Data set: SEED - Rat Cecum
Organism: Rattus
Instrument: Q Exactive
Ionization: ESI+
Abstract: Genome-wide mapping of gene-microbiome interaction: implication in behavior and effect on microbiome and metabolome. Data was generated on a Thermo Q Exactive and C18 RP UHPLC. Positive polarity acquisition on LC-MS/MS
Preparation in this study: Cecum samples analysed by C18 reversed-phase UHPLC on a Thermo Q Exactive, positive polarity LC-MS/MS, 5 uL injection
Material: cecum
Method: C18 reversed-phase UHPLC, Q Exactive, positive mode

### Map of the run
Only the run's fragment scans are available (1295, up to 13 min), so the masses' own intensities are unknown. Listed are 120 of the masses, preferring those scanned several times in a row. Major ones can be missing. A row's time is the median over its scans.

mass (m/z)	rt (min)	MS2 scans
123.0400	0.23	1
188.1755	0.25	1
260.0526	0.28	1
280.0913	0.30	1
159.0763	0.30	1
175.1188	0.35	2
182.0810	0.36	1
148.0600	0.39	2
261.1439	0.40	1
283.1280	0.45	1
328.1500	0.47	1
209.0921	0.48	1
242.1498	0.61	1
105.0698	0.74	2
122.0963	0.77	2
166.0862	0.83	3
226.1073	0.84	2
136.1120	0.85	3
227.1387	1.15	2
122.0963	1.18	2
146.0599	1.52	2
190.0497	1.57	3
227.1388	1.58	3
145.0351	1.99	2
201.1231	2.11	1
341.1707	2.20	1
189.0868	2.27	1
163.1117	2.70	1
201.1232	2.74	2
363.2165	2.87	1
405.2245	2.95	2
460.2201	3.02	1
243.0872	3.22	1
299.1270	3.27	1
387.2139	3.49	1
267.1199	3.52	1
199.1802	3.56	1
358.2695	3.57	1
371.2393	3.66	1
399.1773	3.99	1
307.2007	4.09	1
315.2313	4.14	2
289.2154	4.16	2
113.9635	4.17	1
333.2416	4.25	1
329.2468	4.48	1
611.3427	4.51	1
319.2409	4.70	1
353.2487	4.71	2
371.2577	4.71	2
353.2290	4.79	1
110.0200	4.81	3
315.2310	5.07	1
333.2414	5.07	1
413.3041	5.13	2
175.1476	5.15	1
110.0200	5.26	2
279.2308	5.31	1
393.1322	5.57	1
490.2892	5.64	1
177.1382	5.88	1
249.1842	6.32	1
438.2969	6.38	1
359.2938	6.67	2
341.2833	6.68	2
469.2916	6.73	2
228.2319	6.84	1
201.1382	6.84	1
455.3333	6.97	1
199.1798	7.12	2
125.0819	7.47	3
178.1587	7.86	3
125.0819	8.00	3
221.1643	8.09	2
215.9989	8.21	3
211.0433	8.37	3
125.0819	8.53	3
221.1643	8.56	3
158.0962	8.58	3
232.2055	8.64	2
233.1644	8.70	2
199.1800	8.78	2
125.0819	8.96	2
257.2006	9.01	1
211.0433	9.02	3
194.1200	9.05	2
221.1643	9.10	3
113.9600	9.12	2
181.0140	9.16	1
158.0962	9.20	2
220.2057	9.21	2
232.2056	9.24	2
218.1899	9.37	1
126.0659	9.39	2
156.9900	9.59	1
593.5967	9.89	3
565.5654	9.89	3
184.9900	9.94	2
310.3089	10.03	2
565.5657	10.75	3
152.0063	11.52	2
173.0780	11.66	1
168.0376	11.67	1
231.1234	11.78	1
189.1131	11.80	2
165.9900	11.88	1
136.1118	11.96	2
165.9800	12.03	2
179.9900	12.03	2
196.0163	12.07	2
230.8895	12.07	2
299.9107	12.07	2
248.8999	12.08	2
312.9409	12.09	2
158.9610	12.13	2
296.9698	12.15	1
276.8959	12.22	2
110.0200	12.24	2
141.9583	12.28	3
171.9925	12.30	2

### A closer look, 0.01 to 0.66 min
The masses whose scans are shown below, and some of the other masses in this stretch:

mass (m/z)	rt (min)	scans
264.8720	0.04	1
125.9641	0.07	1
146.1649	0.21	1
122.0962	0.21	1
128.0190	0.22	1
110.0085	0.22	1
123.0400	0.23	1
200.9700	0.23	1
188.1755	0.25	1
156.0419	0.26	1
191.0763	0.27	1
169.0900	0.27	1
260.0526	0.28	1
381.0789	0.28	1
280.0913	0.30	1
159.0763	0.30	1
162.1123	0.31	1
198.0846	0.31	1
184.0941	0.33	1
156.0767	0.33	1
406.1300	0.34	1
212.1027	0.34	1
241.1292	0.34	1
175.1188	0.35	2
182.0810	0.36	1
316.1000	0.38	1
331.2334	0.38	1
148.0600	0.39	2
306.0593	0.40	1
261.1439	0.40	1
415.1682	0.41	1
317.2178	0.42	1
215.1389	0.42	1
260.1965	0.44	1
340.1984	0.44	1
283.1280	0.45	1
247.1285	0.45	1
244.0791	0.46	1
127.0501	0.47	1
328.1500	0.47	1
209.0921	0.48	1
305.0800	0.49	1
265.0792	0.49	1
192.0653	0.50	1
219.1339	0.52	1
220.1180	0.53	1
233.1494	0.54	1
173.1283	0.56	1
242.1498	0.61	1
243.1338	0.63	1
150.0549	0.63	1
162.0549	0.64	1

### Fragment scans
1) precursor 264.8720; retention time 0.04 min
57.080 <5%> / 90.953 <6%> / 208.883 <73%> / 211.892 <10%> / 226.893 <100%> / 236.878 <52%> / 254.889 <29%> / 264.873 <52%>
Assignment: Likely inorganic or metal-containing ion. Confidence 0.80.

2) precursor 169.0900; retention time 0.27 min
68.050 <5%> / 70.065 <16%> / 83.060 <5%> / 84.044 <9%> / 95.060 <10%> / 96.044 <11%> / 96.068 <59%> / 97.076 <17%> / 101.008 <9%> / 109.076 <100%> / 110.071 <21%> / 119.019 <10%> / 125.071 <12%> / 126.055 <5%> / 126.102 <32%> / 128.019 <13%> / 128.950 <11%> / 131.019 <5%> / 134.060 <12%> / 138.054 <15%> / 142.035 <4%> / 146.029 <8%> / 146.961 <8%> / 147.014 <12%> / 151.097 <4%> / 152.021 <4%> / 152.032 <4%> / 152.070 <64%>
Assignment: Not annotated.

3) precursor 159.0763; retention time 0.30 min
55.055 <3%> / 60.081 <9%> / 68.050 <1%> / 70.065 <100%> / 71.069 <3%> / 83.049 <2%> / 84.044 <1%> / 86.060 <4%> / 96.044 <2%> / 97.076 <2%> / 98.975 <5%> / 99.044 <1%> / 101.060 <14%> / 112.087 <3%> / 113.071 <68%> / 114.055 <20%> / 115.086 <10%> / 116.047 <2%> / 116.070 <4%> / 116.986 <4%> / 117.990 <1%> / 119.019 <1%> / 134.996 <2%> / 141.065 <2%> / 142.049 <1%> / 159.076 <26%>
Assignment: Ion formula C6H11N2O3+; adduct and structure open. Confidence 1.00.
Annotated peaks:
  m/z 60.081 C3H10N+ (loss of C3HNO3)
  m/z 70.065 C4H8N+ (loss of C2H3NO3)
  m/z 101.060 C5H9O2+ (loss of CH2N2O)
  m/z 113.071 C5H9N2O+ (loss of CH2O2)
  m/z 114.055 C5H8NO2+ (loss of CH3NO)
  m/z 115.086 C5H11N2O+ (loss of CO2)
  m/z 116.070 C5H10NO2+ (loss of HNCO)
  m/z 159.076 precursor

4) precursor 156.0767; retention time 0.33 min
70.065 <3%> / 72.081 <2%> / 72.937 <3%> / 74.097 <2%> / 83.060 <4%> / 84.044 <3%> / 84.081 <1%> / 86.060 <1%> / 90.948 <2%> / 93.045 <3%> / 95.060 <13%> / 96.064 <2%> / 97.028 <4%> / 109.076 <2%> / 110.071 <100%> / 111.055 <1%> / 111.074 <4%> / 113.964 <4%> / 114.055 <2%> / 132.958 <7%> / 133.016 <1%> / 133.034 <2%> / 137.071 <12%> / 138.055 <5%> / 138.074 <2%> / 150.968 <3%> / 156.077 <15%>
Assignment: Ion formula C6H10N3O2+; adduct and structure open. Possibly formed in the source. Confidence 1.00.
Annotated peaks:
  m/z 95.060 C5H7N2+ (loss of CH3NO2)
  m/z 110.071 C5H8N3+ (loss of CH2O2)
  m/z 156.077 precursor

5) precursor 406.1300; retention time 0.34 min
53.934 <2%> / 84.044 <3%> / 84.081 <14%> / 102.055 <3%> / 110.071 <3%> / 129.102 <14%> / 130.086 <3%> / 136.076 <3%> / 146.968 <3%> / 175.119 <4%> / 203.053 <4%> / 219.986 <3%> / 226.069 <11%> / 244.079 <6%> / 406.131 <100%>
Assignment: C14H25NNaO11+; most likely C14H25NO11 as [M+Na]+. No structure assigned. Confidence 0.94. Likely class: Organooxygen compounds.
Annotated peaks:
  m/z 84.044 C4H6NO+
  m/z 84.081 C5H10N+
  m/z 102.055 C4H8NO2+
  m/z 130.086 C6H12NO2+
  m/z 136.076 C8H10NO+
  m/z 203.053 C6H12NaO6+
  m/z 244.079 C8H15NNaO6+
  m/z 406.131 precursor
Chance of each structure for C14H25NO11 [M+Na]+:
  GlcNAcbeta1-3Galbeta, CC(=O)NC1C(OC2C(O)C(O)OC(CO)C2O)OC(CO)C(O)C1O, p=0.18
  beta-GalNAc-(1->4)-Gal, CC(=O)NC1C(OC2C(CO)OC(O)C(O)C2O)OC(CO)C(O)C1O, p=0.06
  Glycan Lacto-N-biose, CC(=O)NC1C(O)OC(CO)C(O)C1OC1OC(CO)C(O)C(O)C1O, p=0.04
  1D-myo-inositol 2-acetamido-2-deoxy-glucopyranoside, CC(=O)NC1C(OC2C(O)C(O)C(O)C(O)C2O)OC(CO)C(O)C1O, p=0.03
  CC(=O)NC1C(CO)OC(O)C(O)C1OC1OC(CO)C(O)C(O)C1O, p=0.03
  other, p=0.66

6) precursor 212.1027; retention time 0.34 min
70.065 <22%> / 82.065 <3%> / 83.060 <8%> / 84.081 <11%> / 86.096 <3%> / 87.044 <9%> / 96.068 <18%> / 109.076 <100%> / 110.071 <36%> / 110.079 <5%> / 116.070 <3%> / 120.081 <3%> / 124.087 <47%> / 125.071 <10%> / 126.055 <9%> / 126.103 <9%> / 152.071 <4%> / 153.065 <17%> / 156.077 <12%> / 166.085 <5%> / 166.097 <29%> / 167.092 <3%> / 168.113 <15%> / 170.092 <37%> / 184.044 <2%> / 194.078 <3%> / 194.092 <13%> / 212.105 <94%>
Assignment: [M+H]+ of C9H13N3O3. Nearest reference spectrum N-Acetyl-3-methylhistidine, n1cc(CC(NC(C)=O)C(=O)O)n(C)c1; the fit is partial, so an isomer is as likely.
Annotated peaks:
  m/z 83.060 C4H7N2+
  m/z 87.044 C4H7O2+
  m/z 109.076 C6H9N2+
  m/z 124.087 C6H10N3+ (loss of C3H4O3)
  m/z 125.071 C6H9N2O+ (loss of C3H5NO2)
  m/z 126.055 C6H8NO2+ (loss of C3H6N2O)
  m/z 126.103 C6H12N3+ (loss of C3H2O3)
  m/z 152.071 C8H10NO2+ (loss of CH4N2O)
  m/z 153.065 C7H9N2O2+ (loss of C2H5NO)
  m/z 166.097 C8H12N3O+ (loss of CH2O2)
  m/z 168.113 C8H14N3O+ (loss of CO2)
  m/z 170.092 C7H12N3O2+ (loss of C2H2O)
  m/z 194.092 C9H12N3O2+ (loss of H2O)
  m/z 212.105 precursor

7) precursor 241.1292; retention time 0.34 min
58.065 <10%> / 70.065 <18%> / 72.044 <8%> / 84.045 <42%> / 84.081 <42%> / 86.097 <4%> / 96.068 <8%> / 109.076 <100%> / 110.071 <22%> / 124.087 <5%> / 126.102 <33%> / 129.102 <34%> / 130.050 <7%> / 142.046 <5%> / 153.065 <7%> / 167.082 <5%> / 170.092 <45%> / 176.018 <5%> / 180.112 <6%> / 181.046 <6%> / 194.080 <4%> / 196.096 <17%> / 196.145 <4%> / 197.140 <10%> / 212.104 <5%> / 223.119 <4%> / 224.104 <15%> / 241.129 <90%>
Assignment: Likely Anserine, Cn1cncc1CC(NC(=O)CCN)C(=O)O (C10H16N4O3, [M+H]+). Confidence 0.76.
Annotated peaks:
  m/z 58.065 C3H8N+
  m/z 70.065 C4H8N+
  m/z 72.044 C3H6NO+
  m/z 84.045 C4H6NO+
  m/z 84.081 C5H10N+
  m/z 86.097 C5H12N+
  m/z 109.076 C6H9N2+
  m/z 110.071 C5H8N3+ histidine immonium
  m/z 124.087 C6H10N3+
  m/z 126.102 C6H12N3+
  m/z 129.102 C6H13N2O+
  m/z 130.050 C5H8NO3+
  m/z 153.065 C7H9N2O2+ (loss of C3H8N2O)
  m/z 167.082 C8H11N2O2+ (loss of C2H6N2O)
  m/z 170.092 C7H12N3O2+ (loss of C3H5NO)
  m/z 180.112 C9H14N3O+ (loss of CH3NO2)
  m/z 197.140 C9H17N4O+ (loss of CO2)
  m/z 223.119 C10H15N4O2+ (loss of H2O)
  m/z 241.129 precursor
Chance of each structure for C10H16N4O3 [M+H]+:
  Anserine, Cn1cncc1CC(NC(=O)CCN)C(=O)O, p=0.76
  Balenine, Cn1cnc(CC(NC(=O)CCN)C(=O)O)c1, p=0.04
  other, p=0.20

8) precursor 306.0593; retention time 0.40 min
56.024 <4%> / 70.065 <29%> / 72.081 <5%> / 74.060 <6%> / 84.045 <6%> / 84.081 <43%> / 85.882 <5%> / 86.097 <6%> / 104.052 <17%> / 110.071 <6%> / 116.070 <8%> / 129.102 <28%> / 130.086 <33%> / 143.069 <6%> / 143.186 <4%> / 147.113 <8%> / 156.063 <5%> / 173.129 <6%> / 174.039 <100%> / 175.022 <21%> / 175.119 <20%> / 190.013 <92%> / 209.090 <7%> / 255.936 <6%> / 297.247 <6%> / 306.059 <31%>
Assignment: Tentatively Adenosine, Nc1ncnc2c1ncn2C1OC(CO)C(O)C1O or a related isomer (C10H13N5O4, [M+K]+). This ion alone may not settle the call. Confidence 0.56.
Annotated peaks:
  m/z 70.065 C4H8N+
  m/z 72.081 C4H10N+
  m/z 74.060 C3H8NO+
  m/z 84.045 C4H6NO+
  m/z 84.081 C5H10N+
  m/z 110.071 C5H8N3+
  m/z 116.070 C5H10NO2+
  m/z 130.086 C6H12NO2+
  m/z 306.059 precursor

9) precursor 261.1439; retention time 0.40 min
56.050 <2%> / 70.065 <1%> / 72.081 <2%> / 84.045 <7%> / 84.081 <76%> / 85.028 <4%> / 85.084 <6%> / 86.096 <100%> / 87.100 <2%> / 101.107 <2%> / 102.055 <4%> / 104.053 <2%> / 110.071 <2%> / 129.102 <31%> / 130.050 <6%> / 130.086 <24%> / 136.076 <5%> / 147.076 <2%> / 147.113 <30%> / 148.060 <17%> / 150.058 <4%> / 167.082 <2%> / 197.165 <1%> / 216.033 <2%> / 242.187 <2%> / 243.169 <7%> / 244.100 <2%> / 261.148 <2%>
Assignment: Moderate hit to Leu-Glu, CC(C)CC(N)C(=O)NC(CCC(=O)O)C(=O)O; C11H20N2O5 as [M+H]+. The formula is firmer than the structure.
Annotated peaks:
  m/z 70.065 C4H8N+
  m/z 72.081 C4H10N+
  m/z 84.045 C4H6NO+
  m/z 84.081 C5H10N+
  m/z 85.028 C4H5O2+
  m/z 86.096 C5H12N+
  m/z 102.055 C4H8NO2+
  m/z 129.102 C6H13N2O+
  m/z 130.050 C5H8NO3+
  m/z 130.086 C6H12NO2+
  m/z 136.076 C8H10NO+
  m/z 147.076 C5H11N2O3+
  m/z 147.113 C6H15N2O2+
  m/z 148.060 C5H10NO4+

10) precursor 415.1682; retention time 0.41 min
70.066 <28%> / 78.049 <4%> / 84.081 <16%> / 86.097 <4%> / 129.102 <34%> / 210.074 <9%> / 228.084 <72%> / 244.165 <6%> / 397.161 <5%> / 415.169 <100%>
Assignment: C16H28N2NaO9+; most likely C16H28N2O9 as [M+Na]+. No structure assigned. Confidence 0.95.
Annotated peaks:
  m/z 70.066 C4H8N+
  m/z 84.081 C5H10N+
  m/z 86.097 C5H12N+
  m/z 129.102 C6H13N2O+
  m/z 210.074 C8H13NNaO4+
  m/z 228.084 C8H15NNaO5+
  m/z 415.169 precursor
Chance of each structure for C16H28N2O9 [M+Na]+:
  alpha-FucpNAc-(1->3)-FucpNAc, CC(=O)NC1C(OC2C(O)C(C)OC(O)C2NC(C)=O)OC(C)C(O)C1O, p=0.08
  CC(=O)NC1COC(CO)C(OC2OC(CO)CC(O)C2NC(C)=O)C1O, p=0.07
  CC(=O)NC1C(C)OC(OC2C(O)C(O)OC(C)C2NC(C)=O)C(O)C1O, p=0.05
  CC(=O)NC1C(O)C(C)OC(OC2C(O)C(C)OC(O)C2NC(C)=O)C1O (in silico), p=0.04
  other, p=0.76

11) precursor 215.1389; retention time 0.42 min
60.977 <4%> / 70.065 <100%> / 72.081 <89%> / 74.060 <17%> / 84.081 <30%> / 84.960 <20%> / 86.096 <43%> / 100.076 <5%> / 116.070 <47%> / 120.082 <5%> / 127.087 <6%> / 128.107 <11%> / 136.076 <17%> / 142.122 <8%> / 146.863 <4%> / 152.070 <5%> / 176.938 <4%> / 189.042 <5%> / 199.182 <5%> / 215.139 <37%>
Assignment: C10H19N2O3+; most likely C10H18N2O3 as [M+H]+. No structure assigned. Confidence 0.91.
Annotated peaks:
  m/z 70.065 C4H8N+
  m/z 72.081 C4H10N+
  m/z 74.060 C3H8NO+
  m/z 84.081 C5H10N+
  m/z 86.096 C5H12N+
  m/z 100.076 C5H10NO+
  m/z 116.070 C5H10NO2+ (loss of C5H9NO)
  m/z 127.087 C6H11N2O+ (loss of C4H8O2)
  m/z 128.107 C7H14NO+ (loss of C3H5NO2)
  m/z 136.076 C8H10NO+
  m/z 142.122 C8H16NO+ (loss of C2H3NO2)
  m/z 152.070 C8H10NO2+
  m/z 215.139 precursor

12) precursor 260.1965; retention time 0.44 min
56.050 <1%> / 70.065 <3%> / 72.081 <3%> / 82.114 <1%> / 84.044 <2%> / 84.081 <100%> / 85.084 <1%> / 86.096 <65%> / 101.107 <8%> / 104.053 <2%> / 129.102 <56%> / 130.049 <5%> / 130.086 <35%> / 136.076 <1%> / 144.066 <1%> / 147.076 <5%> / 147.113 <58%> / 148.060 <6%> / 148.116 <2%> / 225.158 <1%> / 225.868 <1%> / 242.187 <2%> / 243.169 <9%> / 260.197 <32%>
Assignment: [M+H]+ of C12H25N3O3: H-Lys-Leu-OH, CC(C)CC(NC(=O)C(N)CCCCN)C(=O)O, or an isomer much like it. Confidence 0.92.
Annotated peaks:
  m/z 84.081 C5H10N+
  m/z 86.096 C5H12N+
  m/z 101.107 C5H13N2+
  m/z 129.102 C6H13N2O+
  m/z 130.049 C5H8NO3+
  m/z 130.086 C6H12NO2+
  m/z 147.076 C5H11N2O3+
  m/z 147.113 C6H15N2O2+
  m/z 243.169 C12H23N2O3+ (loss of NH3)
  m/z 260.197 precursor
Chance of each structure for C12H25N3O3 [M+H]+:
  H-Lys-Leu-OH, CC(C)CC(NC(=O)C(N)CCCCN)C(=O)O, p=0.45
  Lysyl-Isoleucine, CCC(C)C(NC(=O)C(N)CCCCN)C(=O)O, p=0.04
  other, p=0.51

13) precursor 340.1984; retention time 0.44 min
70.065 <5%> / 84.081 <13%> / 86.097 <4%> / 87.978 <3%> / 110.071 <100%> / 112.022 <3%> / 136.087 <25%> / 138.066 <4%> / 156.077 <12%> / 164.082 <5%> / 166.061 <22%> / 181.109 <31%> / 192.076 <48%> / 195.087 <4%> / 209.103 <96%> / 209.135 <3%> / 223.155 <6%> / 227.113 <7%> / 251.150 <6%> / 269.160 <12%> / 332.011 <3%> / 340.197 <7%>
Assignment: C15H26N5O4+; most likely C15H25N5O4 as [M+H]+. No structure assigned. Confidence 0.98. Likely class: Polypeptides.
Annotated peaks:
  m/z 70.065 C4H8N+
  m/z 84.081 C5H10N+
  m/z 110.071 C5H8N3+
  m/z 136.087 C7H10N3+
  m/z 138.066 C6H8N3O+
  m/z 156.077 C6H10N3O2+
  m/z 164.082 C8H10N3O+
  m/z 166.061 C7H8N3O2+
  m/z 181.109 C8H13N4O+
  m/z 192.076 C9H10N3O2+
  m/z 195.087 C8H11N4O2+
  m/z 209.103 C9H13N4O2+
  m/z 223.155 C11H19N4O+
  m/z 227.113 C9H15N4O3+
  m/z 251.150 C12H19N4O2+ (loss of C3H7NO2)
  m/z 269.160 C12H21N4O3+ (loss of C3H5NO)
  m/z 340.197 precursor
Chance of each structure for C15H25N5O4 [M+H]+:
  CCC(C)C(NC(=O)C(Cc1cnc[nH]1)NC(=O)C(C)N)C(=O)O, p=0.14
  CC(C)CC(NC(=O)C(Cc1cnc[nH]1)NC(=O)C(C)N)C(=O)O, p=0.13
  other, p=0.73

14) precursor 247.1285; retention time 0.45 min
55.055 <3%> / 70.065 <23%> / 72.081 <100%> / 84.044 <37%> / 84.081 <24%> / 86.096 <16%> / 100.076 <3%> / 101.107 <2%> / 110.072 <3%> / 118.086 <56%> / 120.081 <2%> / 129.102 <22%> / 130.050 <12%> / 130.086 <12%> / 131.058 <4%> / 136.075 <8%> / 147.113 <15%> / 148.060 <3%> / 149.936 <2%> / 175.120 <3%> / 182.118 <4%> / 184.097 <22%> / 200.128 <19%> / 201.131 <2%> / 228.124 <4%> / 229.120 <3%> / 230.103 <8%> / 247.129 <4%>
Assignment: C10H19N2O5+; most likely C10H18N2O5 as [M+H]+. No structure assigned. Confidence 0.98. Likely class: Carboxylic acids and derivatives.
Annotated peaks:
  m/z 70.065 C4H8N+
  m/z 72.081 C4H10N+
  m/z 84.044 C4H6NO+
  m/z 84.081 C5H10N+
  m/z 86.096 C5H12N+
  m/z 118.086 C5H12NO2+
  m/z 129.102 C6H13N2O+
  m/z 130.050 C5H8NO3+
  m/z 130.086 C6H12NO2+
  m/z 136.075 C8H10NO+
  m/z 147.113 C6H15N2O2+
  m/z 184.097 C9H14NO3+ (loss of CH5NO2)
  m/z 230.103 C10H16NO5+ (loss of NH3)
  m/z 247.129 precursor
Chance of each structure for C10H18N2O5 [M+H]+:
  gamma-glutamylvaline, CC(C)C(NC(=O)CCC(N)C(=O)O)C(=O)O, p=0.49
  2-amino-5-[[(1S)-1-carboxybutyl]amino]-5-oxopentanoic acid, CCCC(NC(=O)CCC(N)C(=O)O)C(=O)O, p=0.09
  H-glu-val-oh, CC(C)C(NC(=O)C(N)CCC(=O)O)C(=O)O, p=0.05
  other, p=0.37

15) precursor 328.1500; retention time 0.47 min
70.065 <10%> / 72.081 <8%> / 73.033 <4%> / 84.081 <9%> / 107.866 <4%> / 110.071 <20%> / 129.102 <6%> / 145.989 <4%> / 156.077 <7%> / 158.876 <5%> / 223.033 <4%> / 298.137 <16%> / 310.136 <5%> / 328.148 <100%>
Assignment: Low-mass fragments fit 129.102 C6H13N2O+, 110.071 C5H8N3+, 84.081 C5H10N+, 72.081 C4H10N+, 70.065 C4H8N+. Commonly read as 110.071 (histidine immonium), 84.081 (lysine or pipecolate immonium), 70.065 (proline immonium), though other structures fit.

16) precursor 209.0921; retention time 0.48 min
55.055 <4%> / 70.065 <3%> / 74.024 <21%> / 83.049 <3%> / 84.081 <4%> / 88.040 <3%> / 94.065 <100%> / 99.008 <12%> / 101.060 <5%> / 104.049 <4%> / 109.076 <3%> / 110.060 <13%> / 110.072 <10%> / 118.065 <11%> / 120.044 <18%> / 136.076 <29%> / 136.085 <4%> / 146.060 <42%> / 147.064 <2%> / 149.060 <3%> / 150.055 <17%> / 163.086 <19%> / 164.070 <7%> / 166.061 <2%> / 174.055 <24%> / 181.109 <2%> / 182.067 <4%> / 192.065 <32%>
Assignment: Level 2: Kynurenine | C10H12N2O3 | [M+H]+ | Nc1ccccc1C(=O)CC(N)C(=O)O Stereochemistry is not determined.
Annotated peaks:
  m/z 74.024 C2H4NO2+
  m/z 88.040 C3H6NO2+
  m/z 94.065 C6H8N+
  m/z 99.008 C4H3O3+
  m/z 104.049 C7H6N+
  m/z 118.065 C8H8N+ (loss of C2H5NO3)
  m/z 120.044 C7H6NO+ (loss of C3H7NO2)
  m/z 136.076 C8H10NO+ (loss of C2H3NO2)
  m/z 146.060 C9H8NO+ (loss of CH5NO2)
  m/z 150.055 C8H8NO2+ (loss of C2H5NO)
  m/z 163.086 C9H11N2O+ (loss of CH2O2)
  m/z 164.070 C9H10NO2+ (loss of CH3NO)
  m/z 174.055 C10H8NO2+ (loss of H2O + NH3)
  m/z 192.065 C10H10NO3+ (loss of NH3)

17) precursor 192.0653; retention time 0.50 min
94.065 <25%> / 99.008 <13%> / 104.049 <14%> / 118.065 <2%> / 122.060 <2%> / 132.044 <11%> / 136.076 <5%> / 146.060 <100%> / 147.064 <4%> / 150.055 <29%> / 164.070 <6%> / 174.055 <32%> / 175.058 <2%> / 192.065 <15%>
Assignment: Comes out with scan 16, and together they fit one molecule, C10H12N2O3, as [M+H]+ there and [M+H-NH3]+ here. So this ion is probably C10H10NO3+.
Annotated peaks:
  m/z 94.065 C6H8N+ (loss of C4H2O3)
  m/z 99.008 C4H3O3+ (loss of C6H7N)
  m/z 104.049 C7H6N+ (loss of C3H4O3)
  m/z 132.044 C8H6NO+ (loss of C2H4O2)
  m/z 136.076 C8H10NO+ (loss of C2O2)
  m/z 146.060 C9H8NO+ (loss of CH2O2)
  m/z 150.055 C8H8NO2+ (loss of C2H2O)
  m/z 164.070 C9H10NO2+ (loss of CO)
  m/z 174.055 C10H8NO2+ (loss of H2O)
  m/z 192.065 precursor

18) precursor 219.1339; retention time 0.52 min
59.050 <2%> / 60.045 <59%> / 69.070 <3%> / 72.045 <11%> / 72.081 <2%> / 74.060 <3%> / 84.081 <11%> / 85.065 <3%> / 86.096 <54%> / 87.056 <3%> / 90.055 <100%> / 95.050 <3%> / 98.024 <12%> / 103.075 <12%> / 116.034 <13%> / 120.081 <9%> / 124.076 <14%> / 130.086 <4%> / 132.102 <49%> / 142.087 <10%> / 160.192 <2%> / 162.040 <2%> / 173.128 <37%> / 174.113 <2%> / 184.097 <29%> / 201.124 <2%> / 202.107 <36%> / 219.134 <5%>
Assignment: C9H19N2O4+; most likely C9H18N2O4 as [M+H]+. No structure assigned. Confidence 0.94.
Annotated peaks:
  m/z 60.045 C2H6NO+
  m/z 72.045 C3H6NO+
  m/z 84.081 C5H10N+
  m/z 86.096 C5H12N+
  m/z 90.055 C3H8NO2+
  m/z 98.024 C4H4NO2+
  m/z 103.075 C5H11O2+
  m/z 116.034 C4H6NO3+
  m/z 120.081 C8H10N+
  m/z 124.076 C7H10NO+
  m/z 130.086 C6H12NO2+ (loss of C3H7NO2)
  m/z 132.102 C6H14NO2+ (loss of C3H5NO2)
  m/z 142.087 C7H12NO2+ (loss of C2H7NO2)
  m/z 173.128 C8H17N2O2+ (loss of CH2O2)
  m/z 184.097 C9H14NO3+ (loss of H2O + NH3)
  m/z 202.107 C9H16NO4+ (loss of NH3)
  m/z 219.134 precursor
Chance of each structure for C9H18N2O4 [M+H]+:
  Pantothenamide, CC(C)(CO)C(O)C(=O)NCCC(N)=O, p=0.47
  CC(C)(CN)C(O)C(=O)NCCC(=O)O, p=0.04
  other, p=0.49

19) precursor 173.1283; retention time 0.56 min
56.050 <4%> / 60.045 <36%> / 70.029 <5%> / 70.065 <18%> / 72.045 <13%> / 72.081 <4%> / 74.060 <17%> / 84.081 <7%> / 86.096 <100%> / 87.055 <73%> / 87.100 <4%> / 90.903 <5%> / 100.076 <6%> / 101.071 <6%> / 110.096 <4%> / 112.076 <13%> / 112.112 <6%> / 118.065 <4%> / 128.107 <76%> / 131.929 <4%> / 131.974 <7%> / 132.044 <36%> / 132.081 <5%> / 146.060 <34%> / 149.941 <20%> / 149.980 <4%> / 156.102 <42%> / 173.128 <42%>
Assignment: Tentative composition C8H17N2O2+. Confidence 0.75.
Annotated peaks:
  m/z 60.045 C2H6NO+
  m/z 70.029 C3H4NO+
  m/z 70.065 C4H8N+
  m/z 72.045 C3H6NO+
  m/z 72.081 C4H10N+
  m/z 74.060 C3H8NO+ (loss of C5H9NO)
  m/z 84.081 C5H10N+ (loss of C3H7NO2)
  m/z 86.096 C5H12N+ (loss of C3H5NO2)
  m/z 87.055 C3H7N2O+ (loss of C5H10O)
  m/z 100.076 C5H10NO+ (loss of C3H7NO)
  m/z 101.071 C4H9N2O+ (loss of C4H8O)
  m/z 112.076 C6H10NO+ (loss of C2H7NO)
  m/z 112.112 C7H14N+ (loss of CH3NO2)
  m/z 128.107 C7H14NO+ (loss of CH3NO)
  m/z 156.102 C8H14NO2+ (loss of NH3)
  m/z 173.128 precursor

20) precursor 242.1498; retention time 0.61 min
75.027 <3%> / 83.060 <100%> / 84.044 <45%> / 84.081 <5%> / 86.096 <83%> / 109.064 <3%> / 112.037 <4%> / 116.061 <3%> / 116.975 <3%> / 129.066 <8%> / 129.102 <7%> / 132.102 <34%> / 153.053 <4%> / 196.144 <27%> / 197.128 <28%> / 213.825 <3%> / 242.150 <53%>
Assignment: Ion formula C11H20N3O3+; adduct and structure open. Confidence 0.99. Likely class: Carboxylic acids and derivatives.
Annotated peaks:
  m/z 83.060 C4H7N2+
  m/z 84.044 C4H6NO+
  m/z 84.081 C5H10N+
  m/z 86.096 C5H12N+
  m/z 129.066 C5H9N2O2+
  m/z 129.102 C6H13N2O+
  m/z 132.102 C6H14NO2+
  m/z 196.144 C10H18N3O+ (loss of CH2O2)
  m/z 197.128 C10H17N2O2+ (loss of CH3NO)
  m/z 242.150 precursor
Chance of each structure:
  Gln-Leu, CC(C)CC(NC(=O)C(N)CCC(N)=O)C(=O)O as [M+H-H2O]+, p=0.08
  CC(C)CC1NC(=O)C(CCC(N)=O)NC1=O as [M+H]+, p=0.06
  Gln-Ile, CCC(C)C(NC(=O)C(N)CCC(N)=O)C(=O)O as [M+H-H2O]+, p=0.03
  other, p=0.83

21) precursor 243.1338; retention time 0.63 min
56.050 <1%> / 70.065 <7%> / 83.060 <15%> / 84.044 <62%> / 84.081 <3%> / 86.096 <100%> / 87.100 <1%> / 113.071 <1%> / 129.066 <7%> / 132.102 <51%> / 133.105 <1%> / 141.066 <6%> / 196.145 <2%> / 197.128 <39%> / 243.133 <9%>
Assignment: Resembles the [M+H]+ spectrum of Pyroglutamylvaline (CC(C)C(NC(=O)C1CCC(=O)N1)C(=O)O, m/z 229.1183); the precursor differs by +CH2. (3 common, 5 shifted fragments) Likely C11H18N2O4, observed as [M+H]+. Likely change: one more CH2 (methylated form or homolog). The scaffold is a hypothesis.
Annotated peaks:
  m/z 56.050 C3H6N+
  m/z 70.065 C4H8N+
  m/z 84.044 C4H6NO+
  m/z 84.081 C5H10N+
  m/z 86.096 C5H12N+
  m/z 129.066 C5H9N2O2+
  m/z 132.102 C6H14NO2+
  m/z 197.128 C10H17N2O2+ (loss of CH2O2)
  m/z 243.133 precursor

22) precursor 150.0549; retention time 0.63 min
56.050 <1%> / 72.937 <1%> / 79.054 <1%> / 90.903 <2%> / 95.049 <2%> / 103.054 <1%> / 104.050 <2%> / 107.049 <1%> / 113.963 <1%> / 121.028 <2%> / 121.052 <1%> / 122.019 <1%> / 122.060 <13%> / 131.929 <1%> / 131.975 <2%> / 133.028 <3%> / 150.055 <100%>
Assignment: Ion formula C8H8NO2+; adduct and structure open. Confidence 1.00.
Annotated peaks:
  m/z 79.054 C6H7+ (loss of C2HNO2)
  m/z 95.049 C6H7O+ (loss of C2HNO)
  m/z 104.050 C7H6N+ (loss of CH2O2)
  m/z 121.028 C7H5O2+ (loss of CH3N)
  m/z 122.060 C7H8NO+ (loss of CO)
  m/z 133.028 C8H5O2+ (loss of NH3)
  m/z 150.055 precursor

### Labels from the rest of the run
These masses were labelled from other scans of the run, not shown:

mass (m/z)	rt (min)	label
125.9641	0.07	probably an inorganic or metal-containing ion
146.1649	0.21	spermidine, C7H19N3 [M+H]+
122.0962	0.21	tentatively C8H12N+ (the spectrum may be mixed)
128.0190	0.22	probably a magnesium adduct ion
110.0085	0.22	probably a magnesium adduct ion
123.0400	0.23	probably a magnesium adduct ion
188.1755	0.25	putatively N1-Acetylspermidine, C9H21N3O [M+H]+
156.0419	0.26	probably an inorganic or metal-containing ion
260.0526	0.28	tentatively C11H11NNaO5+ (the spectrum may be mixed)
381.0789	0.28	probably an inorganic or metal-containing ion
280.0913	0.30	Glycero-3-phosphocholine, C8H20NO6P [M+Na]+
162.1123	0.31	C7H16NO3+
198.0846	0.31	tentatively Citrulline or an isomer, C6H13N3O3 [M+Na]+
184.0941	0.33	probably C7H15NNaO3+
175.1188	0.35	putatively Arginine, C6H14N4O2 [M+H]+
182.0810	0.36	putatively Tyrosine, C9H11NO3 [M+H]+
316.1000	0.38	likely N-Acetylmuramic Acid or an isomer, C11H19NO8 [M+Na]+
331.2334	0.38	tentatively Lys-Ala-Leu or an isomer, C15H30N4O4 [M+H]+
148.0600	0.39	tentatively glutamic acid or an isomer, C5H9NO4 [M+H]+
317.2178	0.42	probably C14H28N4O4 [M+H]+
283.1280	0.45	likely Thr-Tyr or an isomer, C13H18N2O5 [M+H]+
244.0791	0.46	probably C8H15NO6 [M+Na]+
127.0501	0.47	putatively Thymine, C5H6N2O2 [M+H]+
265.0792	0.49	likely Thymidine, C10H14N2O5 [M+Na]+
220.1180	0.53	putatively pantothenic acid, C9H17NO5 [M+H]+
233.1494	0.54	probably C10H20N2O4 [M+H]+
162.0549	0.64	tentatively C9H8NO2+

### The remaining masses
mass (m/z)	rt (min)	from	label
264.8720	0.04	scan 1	probably an inorganic or metal-containing ion
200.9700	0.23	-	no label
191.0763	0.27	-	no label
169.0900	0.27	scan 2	no label
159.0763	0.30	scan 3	C6H11N2O3+
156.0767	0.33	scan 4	C6H10N3O2+
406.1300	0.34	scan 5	probably C14H25NO11 [M+Na]+
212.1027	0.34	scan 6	tentatively N-Acetyl-3-methylhistidine or an isomer, C9H13N3O3 [M+H]+
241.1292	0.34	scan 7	likely Anserine, C10H16N4O3 [M+H]+
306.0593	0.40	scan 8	tentatively Adenosine or an isomer, C10H13N5O4 [M+K]+
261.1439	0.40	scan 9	tentatively Leu-Glu or an isomer, C11H20N2O5 [M+H]+
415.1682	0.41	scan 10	probably C16H28N2O9 [M+Na]+
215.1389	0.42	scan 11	probably C10H18N2O3 [M+H]+
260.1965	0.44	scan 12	H-Lys-Leu-OH or an isomer, C12H25N3O3 [M+H]+
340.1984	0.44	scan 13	probably C15H25N5O4 [M+H]+
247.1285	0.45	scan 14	probably C10H18N2O5 [M+H]+
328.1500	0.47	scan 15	no label
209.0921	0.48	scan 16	putatively Kynurenine, C10H12N2O3 [M+H]+
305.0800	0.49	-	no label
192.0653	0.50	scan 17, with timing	probably [M+H-NH3]+ of the molecule that gives 209.0921 (putatively Kynurenine)
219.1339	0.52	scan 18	probably C9H18N2O4 [M+H]+
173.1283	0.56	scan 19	tentatively C8H17N2O2+
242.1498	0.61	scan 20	C11H20N3O3+
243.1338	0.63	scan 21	probably C11H18N2O4 [M+H]+
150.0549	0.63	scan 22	C8H8NO2+

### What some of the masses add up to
- At 0.48 min, 2 masses probably come from one molecule, putatively Kynurenine (C10H12N2O3): 209.0921 [M+H]+ and 192.0653 [M+H-NH3]+.